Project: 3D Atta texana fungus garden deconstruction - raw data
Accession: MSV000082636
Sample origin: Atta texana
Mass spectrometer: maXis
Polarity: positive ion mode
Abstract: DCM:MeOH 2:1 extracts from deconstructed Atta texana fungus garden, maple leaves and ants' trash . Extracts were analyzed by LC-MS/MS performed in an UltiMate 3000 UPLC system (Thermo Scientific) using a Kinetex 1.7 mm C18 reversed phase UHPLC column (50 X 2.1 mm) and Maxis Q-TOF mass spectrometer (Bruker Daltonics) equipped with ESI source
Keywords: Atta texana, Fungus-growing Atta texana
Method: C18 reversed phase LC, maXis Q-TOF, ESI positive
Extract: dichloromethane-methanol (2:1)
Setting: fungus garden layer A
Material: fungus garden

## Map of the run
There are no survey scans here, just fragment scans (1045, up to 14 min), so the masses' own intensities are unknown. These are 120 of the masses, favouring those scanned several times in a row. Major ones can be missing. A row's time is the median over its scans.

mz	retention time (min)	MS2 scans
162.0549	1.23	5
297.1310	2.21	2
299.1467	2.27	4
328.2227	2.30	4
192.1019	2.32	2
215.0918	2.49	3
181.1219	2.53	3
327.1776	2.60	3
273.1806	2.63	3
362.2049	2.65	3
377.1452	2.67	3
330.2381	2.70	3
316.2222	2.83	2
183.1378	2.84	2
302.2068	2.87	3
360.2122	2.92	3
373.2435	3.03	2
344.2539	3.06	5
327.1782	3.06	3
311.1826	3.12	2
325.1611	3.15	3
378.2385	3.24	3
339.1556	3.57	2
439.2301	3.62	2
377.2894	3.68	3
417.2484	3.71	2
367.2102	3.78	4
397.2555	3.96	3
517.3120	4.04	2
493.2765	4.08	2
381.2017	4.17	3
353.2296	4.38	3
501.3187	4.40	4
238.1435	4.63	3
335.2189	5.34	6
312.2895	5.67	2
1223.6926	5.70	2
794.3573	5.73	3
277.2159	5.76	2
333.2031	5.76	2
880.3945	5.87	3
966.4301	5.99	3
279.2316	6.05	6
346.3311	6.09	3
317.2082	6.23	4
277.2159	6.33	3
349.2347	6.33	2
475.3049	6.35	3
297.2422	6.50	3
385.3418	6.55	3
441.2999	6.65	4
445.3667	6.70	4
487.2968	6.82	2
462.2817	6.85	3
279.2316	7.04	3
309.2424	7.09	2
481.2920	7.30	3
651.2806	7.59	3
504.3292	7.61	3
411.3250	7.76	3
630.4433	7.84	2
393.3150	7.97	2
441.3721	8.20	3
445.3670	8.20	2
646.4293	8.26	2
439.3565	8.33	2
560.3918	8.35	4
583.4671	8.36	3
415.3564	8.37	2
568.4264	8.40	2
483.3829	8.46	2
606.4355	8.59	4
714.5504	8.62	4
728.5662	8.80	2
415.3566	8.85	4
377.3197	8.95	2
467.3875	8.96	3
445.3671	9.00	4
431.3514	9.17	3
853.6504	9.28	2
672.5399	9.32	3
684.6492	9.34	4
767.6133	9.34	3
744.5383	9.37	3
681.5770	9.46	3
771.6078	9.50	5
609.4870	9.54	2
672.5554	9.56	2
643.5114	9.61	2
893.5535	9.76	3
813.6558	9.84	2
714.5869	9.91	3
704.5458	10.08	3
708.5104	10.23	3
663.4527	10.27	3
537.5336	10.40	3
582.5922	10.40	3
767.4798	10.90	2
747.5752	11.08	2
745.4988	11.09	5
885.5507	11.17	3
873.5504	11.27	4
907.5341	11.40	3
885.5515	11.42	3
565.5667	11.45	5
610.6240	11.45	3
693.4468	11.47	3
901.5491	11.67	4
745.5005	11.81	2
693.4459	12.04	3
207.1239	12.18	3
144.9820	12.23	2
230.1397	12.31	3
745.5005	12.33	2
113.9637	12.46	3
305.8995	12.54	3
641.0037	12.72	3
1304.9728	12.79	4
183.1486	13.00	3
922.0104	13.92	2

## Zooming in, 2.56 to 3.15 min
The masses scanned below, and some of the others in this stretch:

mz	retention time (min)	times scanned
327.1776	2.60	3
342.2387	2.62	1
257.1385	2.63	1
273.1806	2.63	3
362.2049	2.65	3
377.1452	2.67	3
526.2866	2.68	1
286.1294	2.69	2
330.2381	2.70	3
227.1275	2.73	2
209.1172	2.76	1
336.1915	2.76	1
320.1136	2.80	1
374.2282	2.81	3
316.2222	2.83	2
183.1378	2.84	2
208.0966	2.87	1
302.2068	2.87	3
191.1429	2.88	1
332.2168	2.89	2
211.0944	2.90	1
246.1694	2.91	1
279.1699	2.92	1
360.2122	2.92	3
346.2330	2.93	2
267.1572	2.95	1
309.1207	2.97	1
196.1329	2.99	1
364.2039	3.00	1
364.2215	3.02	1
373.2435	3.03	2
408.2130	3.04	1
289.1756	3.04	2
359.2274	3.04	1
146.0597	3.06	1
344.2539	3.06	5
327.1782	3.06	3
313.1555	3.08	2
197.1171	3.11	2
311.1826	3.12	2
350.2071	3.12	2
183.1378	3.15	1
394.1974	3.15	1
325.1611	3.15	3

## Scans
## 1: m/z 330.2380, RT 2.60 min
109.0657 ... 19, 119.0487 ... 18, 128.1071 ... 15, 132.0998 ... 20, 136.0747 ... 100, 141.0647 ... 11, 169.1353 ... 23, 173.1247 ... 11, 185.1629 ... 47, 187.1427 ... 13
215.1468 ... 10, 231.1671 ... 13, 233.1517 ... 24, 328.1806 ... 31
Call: Composition C16H32N3O4+; not identified further. This scan alone may not settle the call.

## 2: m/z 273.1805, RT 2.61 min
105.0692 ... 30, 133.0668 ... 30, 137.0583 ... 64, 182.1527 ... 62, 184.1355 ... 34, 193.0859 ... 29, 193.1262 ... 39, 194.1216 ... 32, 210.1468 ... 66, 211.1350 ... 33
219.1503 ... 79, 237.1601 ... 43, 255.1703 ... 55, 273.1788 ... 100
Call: Losses from the precursor: H2O to 255.1703, 2 H2O to 237.1601. By mass alone: 105.0692 C8H9+.

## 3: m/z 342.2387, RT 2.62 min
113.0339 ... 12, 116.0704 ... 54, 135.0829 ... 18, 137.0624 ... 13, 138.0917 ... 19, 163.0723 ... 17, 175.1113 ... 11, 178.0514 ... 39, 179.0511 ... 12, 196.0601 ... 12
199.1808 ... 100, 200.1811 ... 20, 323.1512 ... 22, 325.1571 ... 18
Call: C17H32N3O4+; most likely C17H31N3O4 as [M+H]+. No structure assigned. Confidence 0.80.
Candidates for C17H31N3O4 [M+H]+, with the chance of each:
Ile-Leu-Pro, CCC(C)C(N)C(=O)NC(CC(C)C)C(=O)N1CCCC1C(=O)O (18%)
Leu-Leu-Pro, CC(C)CC(N)C(=O)NC(CC(C)C)C(=O)N1CCCC1C(=O)O (18%)
Leu-Ile-Pro, CCC(C)C(NC(=O)C(N)CC(C)C)C(=O)N1CCCC1C(=O)O (11%)
Ile-Ile-Pro, CCC(C)C(N)C(=O)NC(C(=O)N1CCCC1C(=O)O)C(C)CC (10%)
none of these (43%)
Peak assignments:
113.0339: C4H5N2O2+
116.0704: C5H10NO2+
138.0917: C8H12NO+
175.1113: C12H15O+
199.1808: C11H23N2O+

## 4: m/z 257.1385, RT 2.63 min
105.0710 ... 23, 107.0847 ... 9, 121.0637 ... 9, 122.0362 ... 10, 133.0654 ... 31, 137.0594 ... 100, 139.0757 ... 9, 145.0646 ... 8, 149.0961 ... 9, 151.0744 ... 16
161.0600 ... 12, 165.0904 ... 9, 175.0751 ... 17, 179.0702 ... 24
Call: C13H21O5+; most likely C13H20O5 as [M+H]+. No structure assigned. Confidence 0.76.
Candidates for C13H20O5 [M+H]+, with the chance of each:
2-[4-(3-Hydroxypropyl)-2-methoxyphenoxy]-1,3-propanediol, COc1cc(CCCO)ccc1OC(CO)CO (10%)
none of these (90%)
Peak assignments:
107.0847: C8H11+
122.0362: C7H6O2+•
133.0654: C9H9O+
137.0594: C8H9O2+
139.0757: C8H11O2+
145.0646: C10H9O+
149.0961: C10H13O+
151.0744: C9H11O2+
161.0600: C10H9O2+
165.0904: C10H13O2+ (loss of C3H8O3)
175.0751: C11H11O2+
179.0702: C10H11O3+

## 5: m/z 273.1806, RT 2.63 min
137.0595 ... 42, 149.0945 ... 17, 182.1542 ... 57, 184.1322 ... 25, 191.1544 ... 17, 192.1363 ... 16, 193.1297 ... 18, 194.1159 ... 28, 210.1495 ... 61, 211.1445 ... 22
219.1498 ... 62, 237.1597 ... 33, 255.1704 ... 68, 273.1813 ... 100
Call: Tentative composition C13H25N2O4+. Confidence 0.80.
Peak assignments:
137.0595: C8H9O2+
182.1542: C11H20NO+ (loss of C2H5NO3)
184.1322: C10H18NO2+ (loss of C3H7NO2)
191.1544: C12H19N2+
210.1495: C12H20NO2+ (loss of CH5NO2)
211.1445: C11H19N2O2+ (loss of C2H6O2)
219.1498: C13H19N2O+ (loss of 3 H2O)
237.1597: C13H21N2O2+ (loss of 2 H2O)
255.1704: C13H23N2O3+ (loss of H2O)
273.1813: C13H25N2O4+ precursor

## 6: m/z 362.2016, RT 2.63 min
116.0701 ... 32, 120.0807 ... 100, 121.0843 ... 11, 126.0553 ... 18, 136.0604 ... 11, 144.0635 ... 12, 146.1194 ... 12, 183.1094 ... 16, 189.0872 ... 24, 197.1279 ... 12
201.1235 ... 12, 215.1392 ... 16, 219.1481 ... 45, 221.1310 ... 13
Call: By mass alone: 126.0553 C6H8NO2+, 120.0807 C8H10N+, 116.0701 C5H10NO2+.

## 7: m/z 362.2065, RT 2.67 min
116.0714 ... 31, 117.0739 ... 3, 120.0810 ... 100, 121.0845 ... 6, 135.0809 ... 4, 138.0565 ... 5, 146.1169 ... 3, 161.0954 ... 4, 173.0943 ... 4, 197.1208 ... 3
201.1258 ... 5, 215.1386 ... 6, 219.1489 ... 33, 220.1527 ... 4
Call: C19H28N3O4+; most likely C19H27N3O4 as [M+H]+. No structure assigned. Confidence 0.92. Class: Carboxylic acids and derivatives.
Candidates for C19H27N3O4 [M+H]+, with the chance of each:
Phe-Val-Pro, CC(C)C(NC(=O)C(N)Cc1ccccc1)C(=O)N1CCCC1C(=O)O (54%)
Val-Phe-Pro, CC(C)C(N)C(=O)NC(Cc1ccccc1)C(=O)N1CCCC1C(=O)O (3%)
none of these (43%)
Peak assignments:
116.0714: C5H10NO2+
120.0810: C8H10N+
161.0954: C11H13O+
215.1386: C10H19N2O3+
219.1489: C13H19N2O+

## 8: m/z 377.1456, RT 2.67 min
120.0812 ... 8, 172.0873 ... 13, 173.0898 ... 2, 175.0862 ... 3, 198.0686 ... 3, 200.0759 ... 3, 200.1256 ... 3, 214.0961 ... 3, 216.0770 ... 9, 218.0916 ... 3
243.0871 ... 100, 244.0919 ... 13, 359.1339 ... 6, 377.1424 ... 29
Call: [M+H]+ of C17H20N4O6: Riboflavin, Cc1cc2nc3c(=O)[nH]c(=O)nc-3n(CC(O)C(O)C(O)CO)c2cc1C. Confidence 0.91. Class: Pteridines and derivatives.
Candidates for C17H20N4O6 [M+H]+, with the chance of each:
Riboflavin, Cc1cc2nc3c(=O)[nH]c(=O)nc-3n(CC(O)C(O)C(O)CO)c2cc1C (91%)
none of these (9%)
Peak assignments:
120.0812: C8H10N+
172.0873: C10H10N3+
216.0770: C11H10N3O2+
359.1339: C17H19N4O5+ (loss of H2O)
377.1424: C17H21N4O6+ precursor

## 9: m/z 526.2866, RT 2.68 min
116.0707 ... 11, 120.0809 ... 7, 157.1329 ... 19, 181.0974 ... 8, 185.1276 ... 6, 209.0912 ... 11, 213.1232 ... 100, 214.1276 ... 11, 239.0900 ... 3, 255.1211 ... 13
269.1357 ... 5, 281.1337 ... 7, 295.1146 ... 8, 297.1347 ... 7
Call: By mass alone: 120.0809 C8H10N+, 116.0707 C5H10NO2+.

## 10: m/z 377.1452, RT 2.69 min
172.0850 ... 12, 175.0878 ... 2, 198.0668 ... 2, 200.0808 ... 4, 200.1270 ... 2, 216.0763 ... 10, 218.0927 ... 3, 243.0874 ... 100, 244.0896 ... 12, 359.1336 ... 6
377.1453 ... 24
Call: C17H20N4O6, [M+H]+: Riboflavin or an isomer (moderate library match). Cc1cc2nc3c(=O)[nH]c(=O)nc-3n(CC(O)C(O)C(O)CO)c2cc1C.
Peak assignments:
198.0668: C11H8N3O+
200.0808: C11H10N3O+
359.1336: C17H19N4O5+ (loss of H2O)
377.1453: C17H21N4O6+ precursor

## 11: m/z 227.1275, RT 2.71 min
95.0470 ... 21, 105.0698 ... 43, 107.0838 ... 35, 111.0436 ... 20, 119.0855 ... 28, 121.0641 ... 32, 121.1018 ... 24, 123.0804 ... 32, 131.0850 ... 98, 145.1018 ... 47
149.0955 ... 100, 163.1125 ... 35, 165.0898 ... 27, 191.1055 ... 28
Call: C12H18O4, [M+H]+: 12-hydroxyjasmonic acid or an isomer (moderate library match). O=C(O)CC1CCC(=O)C1CC=CCCO.
Peak assignments:
105.0698: C8H9+
111.0436: C6H7O2+
119.0855: C9H11+
121.0641: C8H9O+
121.1018: C9H13+
123.0804: C8H11O+
131.0850: C10H11+
145.1018: C11H13+
149.0955: C10H13O+ (loss of C2H6O3)
163.1125: C11H15O+ (loss of CH2O2 + H2O)
191.1055: C12H15O2+ (loss of 2 H2O)

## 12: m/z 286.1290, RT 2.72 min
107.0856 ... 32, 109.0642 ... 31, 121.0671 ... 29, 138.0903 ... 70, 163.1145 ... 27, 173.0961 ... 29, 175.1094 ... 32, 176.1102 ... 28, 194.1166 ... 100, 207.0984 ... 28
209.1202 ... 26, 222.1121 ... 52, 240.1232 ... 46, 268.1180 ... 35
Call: Tentative composition C13H20NO6+.

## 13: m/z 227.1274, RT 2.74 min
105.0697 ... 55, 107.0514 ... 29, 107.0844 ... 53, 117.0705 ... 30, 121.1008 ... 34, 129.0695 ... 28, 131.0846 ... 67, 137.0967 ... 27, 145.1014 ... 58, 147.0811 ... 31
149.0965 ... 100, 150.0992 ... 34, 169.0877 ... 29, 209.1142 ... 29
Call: [M+H]+ of C12H18O4; best candidate, uncertain: 12-hydroxyjasmonic acid, O=C(O)CC1CCC(=O)C1CC=CCCO. Confidence 0.51. Class: Fatty Acyls.
Candidates for C12H18O4 [M+H]+, with the chance of each:
12-hydroxyjasmonic acid, O=C(O)CC1CCC(=O)C1CC=CCCO (51%)
4'-hydroxyjasmonic acid, CC(O)C=CCC1C(=O)CCC1CC(=O)O (7%)
8-hydroxyjasmonic acid, CCC=CC(O)C1C(=O)CCC1CC(=O)O (3%)
none of these (39%)
Peak assignments:
105.0697: C8H9+
117.0705: C9H9+
121.1008: C9H13+
129.0695: C10H9+
131.0846: C10H11+
137.0967: C9H13O+ (loss of C3H6O3)
145.1014: C11H13+
147.0811: C10H11O+
149.0965: C10H13O+ (loss of C2H6O3)

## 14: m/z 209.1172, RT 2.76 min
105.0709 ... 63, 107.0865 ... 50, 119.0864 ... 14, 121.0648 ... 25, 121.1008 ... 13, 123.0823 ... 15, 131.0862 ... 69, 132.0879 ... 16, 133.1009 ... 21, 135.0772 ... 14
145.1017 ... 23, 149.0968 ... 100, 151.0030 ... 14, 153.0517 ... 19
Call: Elutes with scan 11, and together they fit one molecule, C12H18O4, as [M+H]+ there and [M+H-H2O]+ here. The ion is then C12H17O3+.
Candidates, with the chance of each:
acremine A, CC(C)(O)C=CC1=CC(=O)C(C)(O)CC1O as [M+H-H2O]+ (13%)
Oudenone, CCCC1CCC(=C2C(=O)CCC2=O)O1 as [M+H]+ (3%)
none of these (84%)
Peak assignments:
121.0648: C8H9O+ (loss of C4H8O2)
121.1008: C9H13+ (loss of C3H4O3)
131.0862: C10H11+ (loss of C2H6O3)
133.1009: C10H13+ (loss of C2H4O3)
145.1017: C11H13+ (loss of CH2O2 + H2O)
149.0968: C10H13O+ (loss of C2H4O2)

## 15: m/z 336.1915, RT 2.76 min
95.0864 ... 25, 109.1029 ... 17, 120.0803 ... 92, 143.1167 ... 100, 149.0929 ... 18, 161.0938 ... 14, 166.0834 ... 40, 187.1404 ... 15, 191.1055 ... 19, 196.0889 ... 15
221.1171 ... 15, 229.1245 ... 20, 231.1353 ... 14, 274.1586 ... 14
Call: Tentative composition C17H26N3O4+.

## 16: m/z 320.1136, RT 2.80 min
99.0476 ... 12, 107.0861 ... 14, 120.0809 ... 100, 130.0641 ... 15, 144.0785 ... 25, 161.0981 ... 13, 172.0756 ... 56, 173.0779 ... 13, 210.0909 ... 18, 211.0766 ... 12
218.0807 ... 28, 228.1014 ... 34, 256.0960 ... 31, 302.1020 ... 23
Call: Tentative formulas, best first: C16H18NO6+, score 0.75. Top candidate: [M+H]+ of C16H17NO6. Assuming C16H18NO6+: assigned product ions: 302.1020 C16H16NO5+, 256.0960 C15H14NO3+, 228.1014 C14H14NO2+, 218.0807 C12H12NO3+, 210.0909 C14H12NO+, 172.0756 C11H10NO+, 130.0641 C9H8N+, 120.0809 C8H10N+, 107.0861 C8H11+.

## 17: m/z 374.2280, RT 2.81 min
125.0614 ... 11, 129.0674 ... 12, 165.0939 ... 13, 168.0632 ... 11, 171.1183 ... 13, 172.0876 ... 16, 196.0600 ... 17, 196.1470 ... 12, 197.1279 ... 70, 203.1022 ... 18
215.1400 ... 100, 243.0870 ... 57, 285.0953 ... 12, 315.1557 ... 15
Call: Tentative composition C17H32N3O6+. Confidence 0.63.
Candidates for C17H31N3O6 [M+H]+, with the chance of each:
Leu-Glu-Leu, CC(C)CC(N)C(=O)NC(CCC(=O)O)C(=O)NC(CC(C)C)C(=O)O (4%)
Glu-Ile-Leu, CCC(C)C(NC(=O)C(N)CCC(=O)O)C(=O)NC(CC(C)C)C(=O)O (4%)
CCCCC(NC(=O)C(CCCC)NC(=O)CCC(N)C(=O)O)C(=O)O (3%)
none of these (89%)
Peak assignments:
172.0876: C10H10N3+
196.0600: C9H10NO4+
197.1279: C10H17N2O2+
203.1022: C8H15N2O4+
215.1400: C10H19N2O3+
243.0870: C11H15O6+
315.1557: C14H23N2O6+ (loss of C3H9N)

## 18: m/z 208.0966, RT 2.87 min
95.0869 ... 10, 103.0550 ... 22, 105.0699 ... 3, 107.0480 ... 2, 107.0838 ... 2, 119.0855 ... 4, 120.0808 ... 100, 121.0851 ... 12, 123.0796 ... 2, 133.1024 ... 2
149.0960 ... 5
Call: Likely N-acetylphenylalanine, CC(=O)NC(Cc1ccccc1)C(=O)O (C11H13NO3, [M+H]+). Confidence 0.87. Class: Carboxylic acids and derivatives.
Candidates for C11H13NO3 [M+H]+, with the chance of each:
N-acetylphenylalanine, CC(=O)NC(Cc1ccccc1)C(=O)O (87%)
none of these (13%)
Peak assignments:
103.0550: C8H7+
120.0808: C8H10N+ phenylalanine immonium
149.0960: C10H13O+ (loss of CHNO2)

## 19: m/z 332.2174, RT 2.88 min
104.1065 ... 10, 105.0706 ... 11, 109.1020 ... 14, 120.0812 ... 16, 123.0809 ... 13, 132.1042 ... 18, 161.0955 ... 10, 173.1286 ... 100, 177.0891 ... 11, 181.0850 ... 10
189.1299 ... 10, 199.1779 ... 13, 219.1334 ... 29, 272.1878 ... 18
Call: Composition C15H30N3O5+; not identified further. Confidence 0.92.
Candidates for C15H29N3O5 [M+H]+, with the chance of each:
Ser-Leu-Leu, CC(C)CC(NC(=O)C(CC(C)C)NC(=O)C(N)CO)C(=O)O (10%)
Thr-Val-Leu, CC(C)CC(NC(=O)C(NC(=O)C(N)C(C)O)C(C)C)C(=O)O (10%)
Ser-Ile-Ile, CCC(C)C(NC(=O)C(NC(=O)C(N)CO)C(C)CC)C(=O)O (7%)
Leu-Ser-Leu, CC(C)CC(N)C(=O)NC(CO)C(=O)NC(CC(C)C)C(=O)O (4%)
Ser-Leu-Ile, CCC(C)C(NC(=O)C(CC(C)C)NC(=O)C(N)CO)C(=O)O (4%)
none of these (65%)
Peak assignments:
104.1065: C5H14NO+
105.0706: C8H9+
109.1020: C8H13+
120.0812: C8H10N+
123.0809: C8H11O+
161.0955: C11H13O+
173.1286: C8H17N2O2+
177.0891: C9H11N3O+•
181.0850: C10H13O3+
219.1334: C9H19N2O4+

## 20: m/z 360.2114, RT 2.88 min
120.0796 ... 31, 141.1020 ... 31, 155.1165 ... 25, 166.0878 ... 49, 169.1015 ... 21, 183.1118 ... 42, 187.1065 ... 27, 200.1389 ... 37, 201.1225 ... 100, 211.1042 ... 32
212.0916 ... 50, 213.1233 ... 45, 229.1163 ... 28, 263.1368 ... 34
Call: Tentative composition C16H30N3O6+. This scan alone may not settle the call. Confidence 0.81.
Peak assignments:
141.1020: C7H13N2O+
169.1015: C13H13+
183.1118: C9H15N2O2+
200.1389: C9H18N3O2+
201.1225: C9H17N2O3+
212.0916: C10H14NO4+
213.1233: C10H17N2O3+

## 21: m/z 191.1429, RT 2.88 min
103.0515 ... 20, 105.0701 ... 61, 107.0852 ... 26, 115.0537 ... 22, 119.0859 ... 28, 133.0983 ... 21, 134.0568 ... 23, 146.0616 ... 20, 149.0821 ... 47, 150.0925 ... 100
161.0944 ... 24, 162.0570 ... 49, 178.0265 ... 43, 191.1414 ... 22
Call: Tentative composition C13H19O+. Some main peaks are unassigned, so the spectrum may be mixed.

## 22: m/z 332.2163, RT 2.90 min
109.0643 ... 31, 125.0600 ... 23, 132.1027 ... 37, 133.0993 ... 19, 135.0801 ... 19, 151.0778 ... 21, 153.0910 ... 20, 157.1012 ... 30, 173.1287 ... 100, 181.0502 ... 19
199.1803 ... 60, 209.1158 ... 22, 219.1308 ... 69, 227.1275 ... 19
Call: Composition C15H30N3O5+; not identified further. This scan alone may not settle the call. Confidence 0.90.
Candidates for C15H29N3O5 [M+H]+, with the chance of each:
Ser-Leu-Leu, CC(C)CC(NC(=O)C(CC(C)C)NC(=O)C(N)CO)C(=O)O (8%)
Thr-Val-Leu, CC(C)CC(NC(=O)C(NC(=O)C(N)C(C)O)C(C)C)C(=O)O (8%)
Ser-Ile-Ile, CCC(C)C(NC(=O)C(NC(=O)C(N)CO)C(C)CC)C(=O)O (5%)
Leu-Ser-Leu, CC(C)CC(N)C(=O)NC(CO)C(=O)NC(CC(C)C)C(=O)O (4%)
Ser-Leu-Ile, CCC(C)C(NC(=O)C(CC(C)C)NC(=O)C(N)CO)C(=O)O (4%)
none of these (71%)
Peak assignments:
109.0643: C7H9O+
125.0600: C7H9O2+
132.1027: C6H14NO2+
135.0801: C9H11O+
153.0910: C9H13O2+
157.1012: C12H13+
173.1287: C8H17N2O2+
181.0502: C9H9O4+
199.1803: C11H23N2O+
227.1275: C12H19O4+

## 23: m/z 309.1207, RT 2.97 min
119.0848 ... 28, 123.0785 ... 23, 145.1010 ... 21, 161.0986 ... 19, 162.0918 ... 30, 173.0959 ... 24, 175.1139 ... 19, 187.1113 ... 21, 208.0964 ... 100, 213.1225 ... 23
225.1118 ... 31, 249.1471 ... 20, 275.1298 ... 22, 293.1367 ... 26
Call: By mass alone: 145.1010 C11H13+, 119.0848 C9H11+.

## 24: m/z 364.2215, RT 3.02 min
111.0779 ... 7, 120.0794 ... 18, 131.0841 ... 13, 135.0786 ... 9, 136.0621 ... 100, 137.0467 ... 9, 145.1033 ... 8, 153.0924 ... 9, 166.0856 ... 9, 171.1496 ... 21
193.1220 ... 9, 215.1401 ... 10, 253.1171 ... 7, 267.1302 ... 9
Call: By mass alone: 171.1496 C9H19N2O+.

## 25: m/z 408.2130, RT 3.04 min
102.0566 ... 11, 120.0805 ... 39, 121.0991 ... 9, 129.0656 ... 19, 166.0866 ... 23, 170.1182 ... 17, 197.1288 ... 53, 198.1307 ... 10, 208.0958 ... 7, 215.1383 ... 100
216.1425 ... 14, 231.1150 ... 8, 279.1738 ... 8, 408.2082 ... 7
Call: Tentatively Glu-Ile-Phe, CCC(C)C(NC(=O)C(N)CCC(=O)O)C(=O)NC(Cc1ccccc1)C(=O)O or a related isomer (C20H29N3O6, [M+H]+). Confidence 0.52. Class: Polypeptides.
Candidates for C20H29N3O6 [M+H]+, with the chance of each:
Glu-Ile-Phe, CCC(C)C(NC(=O)C(N)CCC(=O)O)C(=O)NC(Cc1ccccc1)C(=O)O (22%)
Glu-Leu-Phe, CC(C)CC(NC(=O)C(N)CCC(=O)O)C(=O)NC(Cc1ccccc1)C(=O)O (5%)
none of these (73%)
Peak assignments:
120.0805: C8H10N+
129.0656: C5H9N2O2+
166.0866: C9H12NO2+
170.1182: C9H16NO2+
197.1288: C10H17N2O2+
208.0958: C11H14NO3+
215.1383: C10H19N2O3+
408.2082: C20H30N3O6+ precursor

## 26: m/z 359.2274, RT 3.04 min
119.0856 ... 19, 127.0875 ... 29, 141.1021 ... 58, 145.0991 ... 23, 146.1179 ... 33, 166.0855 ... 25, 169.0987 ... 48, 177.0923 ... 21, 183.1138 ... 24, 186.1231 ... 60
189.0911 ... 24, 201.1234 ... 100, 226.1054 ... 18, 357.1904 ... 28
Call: Tentative composition C16H31N4O5+. The call may need more than this one scan. Confidence 0.65.
Peak assignments:
119.0856: C9H11+
141.1021: C7H13N2O+
146.1179: C7H16NO2+
166.0855: C9H12NO2+
186.1231: C8H16N3O2+
189.0911: C12H13O2+
201.1234: C9H17N2O3+
226.1054: C9H14N4O3+•

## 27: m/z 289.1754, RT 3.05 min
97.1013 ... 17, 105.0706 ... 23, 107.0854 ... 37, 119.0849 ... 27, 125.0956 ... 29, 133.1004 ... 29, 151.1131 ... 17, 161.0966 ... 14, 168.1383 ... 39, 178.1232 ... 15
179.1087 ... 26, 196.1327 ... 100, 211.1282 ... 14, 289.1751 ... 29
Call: Tentative formulas, best first: C13H25N2O5+, score 0.36. Losses from the precursor: C6H6 to 211.1282. By mass alone: 168.1383 C10H18NO+, 133.1004 C10H13+, 119.0849 C9H11+, 107.0854 C8H11+, 105.0706 C8H9+, 97.1013 C7H13+.

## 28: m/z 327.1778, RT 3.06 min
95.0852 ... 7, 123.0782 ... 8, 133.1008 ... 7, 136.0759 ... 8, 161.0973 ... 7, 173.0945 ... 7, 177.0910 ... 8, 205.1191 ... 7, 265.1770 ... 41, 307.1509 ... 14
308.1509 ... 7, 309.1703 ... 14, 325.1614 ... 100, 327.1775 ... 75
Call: Tentative formulas, best first: C15H28NaO6+, score 0.09. By mass alone: 136.0759 C8H10NO+, 133.1008 C10H13+, 95.0852 C7H11+.

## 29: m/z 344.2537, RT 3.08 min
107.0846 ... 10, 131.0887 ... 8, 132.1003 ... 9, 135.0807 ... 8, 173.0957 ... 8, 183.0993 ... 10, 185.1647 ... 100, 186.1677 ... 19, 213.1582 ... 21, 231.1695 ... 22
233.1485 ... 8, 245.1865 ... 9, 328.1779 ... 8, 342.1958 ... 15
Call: Tentative composition C17H34N3O4+. Confidence 0.84.
Candidates for C17H33N3O4 [M+H]+, with the chance of each:
Val-Ile-Leu, CCC(C)C(NC(=O)C(N)C(C)C)C(=O)NC(CC(C)C)C(=O)O (5%)
Ile-Val-Leu, CCC(C)C(N)C(=O)NC(C(=O)NC(CC(C)C)C(=O)O)C(C)C (4%)
Leu-Val-Leu, CC(C)CC(N)C(=O)NC(C(=O)NC(CC(C)C)C(=O)O)C(C)C (4%)
Leu-Val-Ile, CCC(C)C(NC(=O)C(NC(=O)C(N)CC(C)C)C(C)C)C(=O)O (4%)
none of these (83%)
Peak assignments:
107.0846: C8H11+
135.0807: C9H11O+
173.0957: C12H13O+
183.0993: C8H13N3O2+•
185.1647: C10H21N2O+
231.1695: C11H23N2O3+
233.1485: C10H21N2O4+
245.1865: C12H25N2O3+ (loss of C5H9NO)

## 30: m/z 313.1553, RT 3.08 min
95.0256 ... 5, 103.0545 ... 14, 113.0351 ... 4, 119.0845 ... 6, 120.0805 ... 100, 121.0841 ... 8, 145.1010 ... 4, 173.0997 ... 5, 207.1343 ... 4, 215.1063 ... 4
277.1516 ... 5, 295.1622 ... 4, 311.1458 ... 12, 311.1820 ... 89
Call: C18H21N2O3+; most likely C18H20N2O3 as [M+H]+. No structure assigned. This scan alone may not settle the call. Confidence 0.77.
Candidates for C18H20N2O3 [M+H]+, with the chance of each:
Phe-Phe, NC(Cc1ccccc1)C(=O)NC(Cc1ccccc1)C(=O)O (41%)
none of these (59%)
Peak assignments:
103.0545: C8H7+
119.0845: C9H11+
120.0805: C8H10N+

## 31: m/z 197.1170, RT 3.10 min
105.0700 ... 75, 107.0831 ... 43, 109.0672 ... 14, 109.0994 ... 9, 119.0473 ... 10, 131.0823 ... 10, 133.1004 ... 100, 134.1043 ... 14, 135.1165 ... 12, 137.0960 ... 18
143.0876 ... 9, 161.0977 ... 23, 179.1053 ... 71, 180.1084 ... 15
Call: Likely Loliolide, CC1(C)CC(O)CC2(C)OC(=O)C=C12 (C11H16O3, [M+H]+). Confidence 0.79. Class: Benzofurans. This scan alone may not settle the call.
Candidates for C11H16O3 [M+H]+, with the chance of each:
Loliolide, CC1(C)CC(O)CC2(C)OC(=O)C=C12 (79%)
none of these (21%)
Peak assignments:
105.0700: C8H9+ (loss of C3H8O3)
133.1004: C10H13+ (loss of CH2O2 + H2O)
135.1165: C10H15+ (loss of CH2O3)
137.0960: C9H13O+ (loss of C2H4O2)

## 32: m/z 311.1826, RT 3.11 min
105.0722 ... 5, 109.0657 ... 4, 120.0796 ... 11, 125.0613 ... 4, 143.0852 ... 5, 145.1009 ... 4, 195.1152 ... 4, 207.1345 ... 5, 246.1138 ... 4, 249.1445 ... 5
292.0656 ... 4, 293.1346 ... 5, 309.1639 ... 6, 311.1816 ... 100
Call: By mass alone: 145.1009 C11H13+, 143.0852 C11H11+.

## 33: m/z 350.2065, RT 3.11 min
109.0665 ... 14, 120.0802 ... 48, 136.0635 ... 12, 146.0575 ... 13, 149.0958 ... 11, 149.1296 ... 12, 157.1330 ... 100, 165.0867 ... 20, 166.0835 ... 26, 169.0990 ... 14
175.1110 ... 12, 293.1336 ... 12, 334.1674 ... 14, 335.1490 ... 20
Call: Tentative composition C18H28N3O4+. Confidence 0.63.
Candidates for C18H27N3O4 [M+H]+, with the chance of each:
Ala-Leu-Phe, CC(C)CC(NC(=O)C(C)N)C(=O)NC(Cc1ccccc1)C(=O)O (6%)
Ala-Ile-Phe, CCC(C)C(NC(=O)C(C)N)C(=O)NC(Cc1ccccc1)C(=O)O (5%)
CCC(NC(=O)C(N)C(C)C)C(=O)NC(Cc1ccccc1)C(=O)O (in silico) (5%)
Leu-Ala-Phe, CC(C)CC(N)C(=O)NC(C)C(=O)NC(Cc1ccccc1)C(=O)O (3%)
none of these (81%)
Peak assignments:
120.0802: C8H10N+
136.0635: C7H8N2O+•
149.0958: C10H13O+
157.1330: C8H17N2O+
165.0867: C5H13N2O4+
175.1110: C12H15O+

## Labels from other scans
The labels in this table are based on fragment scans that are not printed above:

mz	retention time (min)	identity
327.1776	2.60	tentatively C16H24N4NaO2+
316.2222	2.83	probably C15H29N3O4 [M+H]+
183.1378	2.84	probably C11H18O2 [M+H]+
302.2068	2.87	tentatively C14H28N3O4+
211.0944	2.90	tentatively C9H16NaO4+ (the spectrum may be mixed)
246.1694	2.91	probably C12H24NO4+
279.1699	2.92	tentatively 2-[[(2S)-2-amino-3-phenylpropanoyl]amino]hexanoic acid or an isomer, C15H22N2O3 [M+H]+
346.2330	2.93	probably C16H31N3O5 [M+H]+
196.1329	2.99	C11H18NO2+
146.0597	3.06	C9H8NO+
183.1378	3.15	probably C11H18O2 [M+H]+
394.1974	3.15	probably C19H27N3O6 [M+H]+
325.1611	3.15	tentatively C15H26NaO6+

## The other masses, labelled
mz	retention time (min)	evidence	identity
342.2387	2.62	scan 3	probably C17H31N3O4 [M+H]+
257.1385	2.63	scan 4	probably C13H20O5 [M+H]+
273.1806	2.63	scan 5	tentatively C13H25N2O4+
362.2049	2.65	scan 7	probably C19H27N3O4 [M+H]+
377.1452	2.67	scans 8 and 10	Riboflavin, C17H20N4O6 [M+H]+
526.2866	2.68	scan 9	unknown
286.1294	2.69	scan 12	tentatively C13H20NO6+
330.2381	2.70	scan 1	probably C16H32N3O4+
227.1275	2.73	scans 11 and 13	tentatively 12-hydroxyjasmonic acid or an isomer, C12H18O4 [M+H]+
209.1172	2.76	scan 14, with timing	probably [M+H-H2O]+ of the molecule that gives 227.1275 (tentatively 12-hydroxyjasmonic acid or an isomer)
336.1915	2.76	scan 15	tentatively C17H26N3O4+
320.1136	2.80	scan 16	unknown
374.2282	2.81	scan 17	tentatively C17H32N3O6+
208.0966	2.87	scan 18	likely N-acetylphenylalanine, C11H13NO3 [M+H]+
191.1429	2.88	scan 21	tentatively C13H19O+ (the spectrum may be mixed)
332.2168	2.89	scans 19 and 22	C15H30N3O5+
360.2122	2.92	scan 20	tentatively C16H30N3O6+
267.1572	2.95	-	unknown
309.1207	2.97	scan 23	unknown
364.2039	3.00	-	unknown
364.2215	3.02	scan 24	unknown
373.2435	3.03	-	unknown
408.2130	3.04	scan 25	tentatively Glu-Ile-Phe or an isomer, C20H29N3O6 [M+H]+
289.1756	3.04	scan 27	unknown
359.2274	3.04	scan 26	tentatively C16H31N4O5+
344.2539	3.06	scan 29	tentatively C17H34N3O4+
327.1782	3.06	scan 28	unknown
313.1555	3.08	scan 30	probably C18H20N2O3 [M+H]+
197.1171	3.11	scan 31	likely Loliolide, C11H16O3 [M+H]+
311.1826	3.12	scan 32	unknown
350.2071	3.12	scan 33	tentatively C18H28N3O4+

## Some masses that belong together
- At 2.73 min, 2 masses probably come from one molecule, tentatively 12-hydroxyjasmonic acid or an isomer (C12H18O4): 227.1275 [M+H]+ and 209.1172 [M+H-H2O]+.